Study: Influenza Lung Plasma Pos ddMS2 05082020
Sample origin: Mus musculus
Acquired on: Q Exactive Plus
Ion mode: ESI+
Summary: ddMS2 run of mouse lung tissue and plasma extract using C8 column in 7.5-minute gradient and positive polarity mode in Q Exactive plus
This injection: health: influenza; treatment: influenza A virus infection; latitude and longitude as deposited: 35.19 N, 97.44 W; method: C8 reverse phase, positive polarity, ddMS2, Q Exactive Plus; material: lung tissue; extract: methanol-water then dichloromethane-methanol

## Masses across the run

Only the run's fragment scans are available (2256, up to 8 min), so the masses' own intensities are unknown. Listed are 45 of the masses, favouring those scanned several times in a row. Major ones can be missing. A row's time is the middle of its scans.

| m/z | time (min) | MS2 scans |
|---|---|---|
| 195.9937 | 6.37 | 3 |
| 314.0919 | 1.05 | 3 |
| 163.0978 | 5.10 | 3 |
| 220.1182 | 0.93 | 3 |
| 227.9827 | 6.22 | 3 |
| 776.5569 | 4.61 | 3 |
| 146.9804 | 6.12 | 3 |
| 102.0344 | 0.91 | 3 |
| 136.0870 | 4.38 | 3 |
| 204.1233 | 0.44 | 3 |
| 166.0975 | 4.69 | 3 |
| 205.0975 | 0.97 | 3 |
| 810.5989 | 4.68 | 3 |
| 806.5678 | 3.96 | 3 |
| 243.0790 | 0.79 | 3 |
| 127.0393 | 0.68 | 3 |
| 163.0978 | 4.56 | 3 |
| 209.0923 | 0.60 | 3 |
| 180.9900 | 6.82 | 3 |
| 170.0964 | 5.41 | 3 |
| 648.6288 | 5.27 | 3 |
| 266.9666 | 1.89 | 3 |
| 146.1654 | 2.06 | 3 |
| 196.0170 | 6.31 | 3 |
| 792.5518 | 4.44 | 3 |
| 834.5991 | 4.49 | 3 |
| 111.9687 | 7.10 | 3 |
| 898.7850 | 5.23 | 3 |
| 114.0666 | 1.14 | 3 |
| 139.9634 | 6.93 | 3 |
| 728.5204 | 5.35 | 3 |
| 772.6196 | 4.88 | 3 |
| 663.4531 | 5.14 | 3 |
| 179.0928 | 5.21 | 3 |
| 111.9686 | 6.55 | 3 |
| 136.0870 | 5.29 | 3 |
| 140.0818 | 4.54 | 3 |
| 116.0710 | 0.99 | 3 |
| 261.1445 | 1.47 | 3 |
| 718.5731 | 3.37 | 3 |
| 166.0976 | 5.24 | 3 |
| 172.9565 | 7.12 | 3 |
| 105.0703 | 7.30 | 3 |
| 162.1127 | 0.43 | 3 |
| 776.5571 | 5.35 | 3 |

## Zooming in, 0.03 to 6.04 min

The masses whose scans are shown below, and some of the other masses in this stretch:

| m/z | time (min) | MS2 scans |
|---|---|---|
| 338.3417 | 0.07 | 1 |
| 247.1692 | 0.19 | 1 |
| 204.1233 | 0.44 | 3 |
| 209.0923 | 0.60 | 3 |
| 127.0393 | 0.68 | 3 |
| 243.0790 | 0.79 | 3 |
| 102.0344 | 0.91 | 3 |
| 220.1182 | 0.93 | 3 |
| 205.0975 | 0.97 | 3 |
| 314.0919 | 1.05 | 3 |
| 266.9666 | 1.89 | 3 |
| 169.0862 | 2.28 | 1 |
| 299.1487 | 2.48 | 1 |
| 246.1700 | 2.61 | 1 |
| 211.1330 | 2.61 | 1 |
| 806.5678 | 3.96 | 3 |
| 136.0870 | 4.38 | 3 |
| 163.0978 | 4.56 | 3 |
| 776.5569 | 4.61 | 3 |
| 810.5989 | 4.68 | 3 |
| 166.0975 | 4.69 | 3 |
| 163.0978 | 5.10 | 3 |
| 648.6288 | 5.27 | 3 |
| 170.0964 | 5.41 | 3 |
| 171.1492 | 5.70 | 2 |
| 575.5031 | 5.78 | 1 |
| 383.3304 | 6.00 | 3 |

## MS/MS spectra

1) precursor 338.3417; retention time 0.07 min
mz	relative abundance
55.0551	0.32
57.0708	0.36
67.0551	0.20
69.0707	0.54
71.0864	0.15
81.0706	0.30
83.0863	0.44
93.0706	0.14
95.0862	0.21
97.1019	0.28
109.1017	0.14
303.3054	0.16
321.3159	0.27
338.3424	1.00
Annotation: C22H43NO, seen as [M+H]+: FA 22:1 amide.
Peak assignments:
55.0551 C4H7+
57.0708 C4H9+
67.0551 C5H7+
69.0707 C5H9+
71.0864 C5H11+
81.0706 C6H9+
83.0863 C6H11+
93.0706 C7H9+
95.0862 C7H11+
97.1019 C7H13+
109.1017 C8H13+
303.3054 C22H39+ (loss of H2O + NH3)
321.3159 C22H41O+ (loss of NH3)
338.3424 precursor

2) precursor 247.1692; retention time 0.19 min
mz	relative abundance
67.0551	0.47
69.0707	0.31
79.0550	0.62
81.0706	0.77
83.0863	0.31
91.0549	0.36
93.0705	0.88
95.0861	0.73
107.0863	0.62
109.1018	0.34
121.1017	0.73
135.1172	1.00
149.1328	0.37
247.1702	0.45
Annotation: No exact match. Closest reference: FA 18:3;O ([M+H-H2O]+ 277.2162), shifted by -30.0470 (-C2H6). 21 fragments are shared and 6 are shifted. That gives C16H23O2+. The scaffold is a hypothesis.
Peak assignments:
67.0551 C5H7+
69.0707 C5H9+
79.0550 C6H7+
81.0706 C6H9+
83.0863 C6H11+
91.0549 C7H7+
93.0705 C7H9+
95.0861 C7H11+
107.0863 C8H11+
109.1018 C8H13+
121.1017 C9H13+
135.1172 C10H15+
149.1328 C11H17+ (loss of C5H6O2)
247.1702 precursor

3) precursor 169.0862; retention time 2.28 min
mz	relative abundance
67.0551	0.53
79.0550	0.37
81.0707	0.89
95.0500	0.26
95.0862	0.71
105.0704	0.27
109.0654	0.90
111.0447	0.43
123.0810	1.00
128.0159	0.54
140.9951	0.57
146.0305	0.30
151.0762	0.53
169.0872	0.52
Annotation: Ion formula C9H13O3+; adduct and structure open. Estimated probability 1.00.
Peak assignments:
67.0551 C5H7+
79.0550 C6H7+ (loss of C3H6O3)
81.0707 C6H9+ (loss of C3H4O3)
95.0500 C6H7O+ (loss of C3H6O2)
95.0862 C7H11+ (loss of C2H2O3)
105.0704 C8H9+ (loss of CH2O2 + H2O)
109.0654 C7H9O+ (loss of C2H4O2)
111.0447 C6H7O2+ (loss of C3H6O)
123.0810 C8H11O+ (loss of CH2O2)
151.0762 C9H11O2+ (loss of H2O)
169.0872 precursor
Ranked candidates for C9H12O3 [M+H]+:
3-methyl-2-(3-oxobutyl)-2H-furan-5-one, CC(=O)CCC1OC(=O)C=C1C 0.09
Epoxyoxophorone, CC1(C)CC(=O)C2OC2(C)C1=O 0.04
2-(3-oxobutyl)cyclopentane-1,3-dione, CC(=O)CCC1C(=O)CCC1=O 0.03
CC(=O)CCC1=C(C)COC1=O (in silico) 0.03
other 0.81

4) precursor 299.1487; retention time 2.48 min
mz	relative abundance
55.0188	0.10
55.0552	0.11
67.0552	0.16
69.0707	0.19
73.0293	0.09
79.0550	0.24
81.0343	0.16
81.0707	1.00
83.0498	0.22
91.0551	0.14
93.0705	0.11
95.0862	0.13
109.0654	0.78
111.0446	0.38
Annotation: Ion formula C15H23O6+; adduct and structure open. Estimated probability 0.99.
Peak assignments:
55.0188 C3H3O+
55.0552 C4H7+
67.0552 C5H7+
69.0707 C5H9+
73.0293 C3H5O2+
79.0550 C6H7+
81.0343 C5H5O+
81.0707 C6H9+
83.0498 C5H7O+
91.0551 C7H7+
93.0705 C7H9+
95.0862 C7H11+
109.0654 C7H9O+
111.0446 C6H7O2+

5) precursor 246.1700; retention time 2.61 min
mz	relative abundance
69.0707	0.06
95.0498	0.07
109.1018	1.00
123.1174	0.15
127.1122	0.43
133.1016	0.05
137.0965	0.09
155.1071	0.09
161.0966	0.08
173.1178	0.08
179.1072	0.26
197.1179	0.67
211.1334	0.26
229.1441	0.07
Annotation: Ion formula C12H24NO4+; adduct and structure open. Estimated probability 1.00.
Peak assignments:
69.0707 C5H9+
95.0498 C6H7O+
109.1018 C8H13+
123.1174 C9H15+
127.1122 C8H15O+
133.1016 C10H13+
137.0965 C9H13O+
155.1071 C9H15O2+ (loss of C3H9NO2)
161.0966 C11H13O+
173.1178 C9H17O3+ (loss of C3H7NO)
179.1072 C11H15O2+
197.1179 C11H17O3+
211.1334 C12H19O3+ (loss of H2O + NH3)
229.1441 C12H21O4+ (loss of NH3)

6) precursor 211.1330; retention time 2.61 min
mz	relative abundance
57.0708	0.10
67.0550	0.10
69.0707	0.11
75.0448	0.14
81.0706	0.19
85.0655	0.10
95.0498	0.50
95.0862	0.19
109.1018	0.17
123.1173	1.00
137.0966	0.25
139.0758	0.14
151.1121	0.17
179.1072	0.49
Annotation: Ion formula C12H19O3+; adduct and structure open. Estimated probability 1.00.
Peak assignments:
57.0708 C4H9+
67.0550 C5H7+
69.0707 C5H9+
75.0448 C3H7O2+
81.0706 C6H9+
85.0655 C5H9O+
95.0498 C6H7O+
95.0862 C7H11+
109.1018 C8H13+
123.1173 C9H15+ (loss of C3H4O3)
137.0966 C9H13O+ (loss of C3H6O2)
139.0758 C8H11O2+ (loss of C4H8O)
151.1121 C10H15O+ (loss of C2H4O2)
179.1072 C11H15O2+ (loss of CH4O)

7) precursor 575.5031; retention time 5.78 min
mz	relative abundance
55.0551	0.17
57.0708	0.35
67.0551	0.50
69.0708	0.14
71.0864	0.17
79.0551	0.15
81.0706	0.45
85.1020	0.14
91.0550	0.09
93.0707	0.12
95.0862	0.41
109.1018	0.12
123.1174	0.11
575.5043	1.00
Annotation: Ion C37H67O4+, likely [M+H-H2O]+ of C37H68O5; structure open. Estimated probability 0.92. Class: Glycerolipids.
Peak assignments:
55.0551 C4H7+
57.0708 C4H9+
67.0551 C5H7+
69.0708 C5H9+
71.0864 C5H11+
79.0551 C6H7+
81.0706 C6H9+
85.1020 C6H13+
91.0550 C7H7+
93.0707 C7H9+
95.0862 C7H11+
109.1018 C8H13+
123.1174 C9H15+
575.5043 precursor

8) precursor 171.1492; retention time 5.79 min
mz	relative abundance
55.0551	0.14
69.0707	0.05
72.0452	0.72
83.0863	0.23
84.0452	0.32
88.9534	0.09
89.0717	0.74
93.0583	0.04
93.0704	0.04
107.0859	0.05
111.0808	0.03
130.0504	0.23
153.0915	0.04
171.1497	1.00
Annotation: Ion C9H19N2O+, likely [M+H]+ of C9H18N2O; structure open. Estimated probability 0.91.
Peak assignments:
55.0551 C4H7+
69.0707 C5H9+
72.0452 C3H6NO+ (loss of C6H13N)
83.0863 C6H11+ (loss of C3H8N2O)
84.0452 C4H6NO+ (loss of C5H13N)
89.0717 C3H9N2O+ (loss of C6H10)
93.0704 C7H9+
107.0859 C8H11+
111.0808 C7H11O+ (loss of C2H8N2)
171.1497 precursor
Ranked candidates for C9H18N2O [M+H]+:
3-Cyclohexyl-1,1-dimethylurea, CN(C)C(=O)NC1CCCCC1 0.10
other 0.90

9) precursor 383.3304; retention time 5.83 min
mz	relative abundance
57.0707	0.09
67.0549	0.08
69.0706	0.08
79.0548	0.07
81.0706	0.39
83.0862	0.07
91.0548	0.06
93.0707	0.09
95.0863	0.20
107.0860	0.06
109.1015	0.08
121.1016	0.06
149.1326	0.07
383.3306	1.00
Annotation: C27H42O, [M+H]+: CC(C)CCCC(C)C1CCC2C3=CC=C4CC(=O)CCC4(C)C3CCC21C or an isomer (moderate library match).
Peak assignments:
79.0548 C6H7+
81.0706 C6H9+
83.0862 C6H11+
93.0707 C7H9+
95.0863 C7H11+
107.0860 C8H11+
109.1015 C8H13+
121.1016 C9H13+
149.1326 C11H17+
383.3306 precursor

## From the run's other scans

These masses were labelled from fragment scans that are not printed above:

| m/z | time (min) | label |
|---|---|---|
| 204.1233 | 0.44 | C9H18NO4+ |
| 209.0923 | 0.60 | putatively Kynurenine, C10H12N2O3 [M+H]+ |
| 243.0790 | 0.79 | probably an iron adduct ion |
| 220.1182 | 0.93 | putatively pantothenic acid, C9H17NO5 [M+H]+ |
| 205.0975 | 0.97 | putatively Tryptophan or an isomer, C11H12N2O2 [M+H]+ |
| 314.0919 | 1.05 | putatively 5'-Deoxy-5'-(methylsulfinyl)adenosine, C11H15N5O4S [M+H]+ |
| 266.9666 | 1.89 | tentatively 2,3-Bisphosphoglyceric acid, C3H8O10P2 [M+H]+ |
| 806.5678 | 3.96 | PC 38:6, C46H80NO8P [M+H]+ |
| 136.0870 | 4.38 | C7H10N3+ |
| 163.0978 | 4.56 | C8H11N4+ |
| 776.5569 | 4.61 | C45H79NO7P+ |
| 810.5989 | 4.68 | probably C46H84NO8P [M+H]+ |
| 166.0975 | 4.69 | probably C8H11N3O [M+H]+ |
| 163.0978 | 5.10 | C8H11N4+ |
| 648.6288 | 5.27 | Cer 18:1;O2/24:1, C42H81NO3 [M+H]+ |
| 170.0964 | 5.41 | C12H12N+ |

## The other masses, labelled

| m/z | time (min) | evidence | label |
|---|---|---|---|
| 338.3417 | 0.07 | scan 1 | putatively FA 22:1 amide, C22H43NO [M+H]+, usually a lab contaminant |
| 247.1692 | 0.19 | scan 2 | C16H23O2+ |
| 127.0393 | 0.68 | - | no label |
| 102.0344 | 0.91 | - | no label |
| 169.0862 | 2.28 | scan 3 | C9H13O3+ |
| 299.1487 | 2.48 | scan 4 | C15H23O6+ |
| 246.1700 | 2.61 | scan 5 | C12H24NO4+ |
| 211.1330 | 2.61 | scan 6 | C12H19O3+ |
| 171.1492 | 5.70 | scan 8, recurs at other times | probably C9H18N2O [M+H]+ (perhaps background, or a peak's tail) |
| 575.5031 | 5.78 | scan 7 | probably C37H68O5 [M+H-H2O]+ |
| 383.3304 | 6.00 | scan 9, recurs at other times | tentatively CC(C)CCCC(C)C1CCC2C3=CC=C4CC(=O)CCC4(C)C3CCC21C or an isomer, C27H42O [M+H]+ (perhaps background, or a peak's tail) |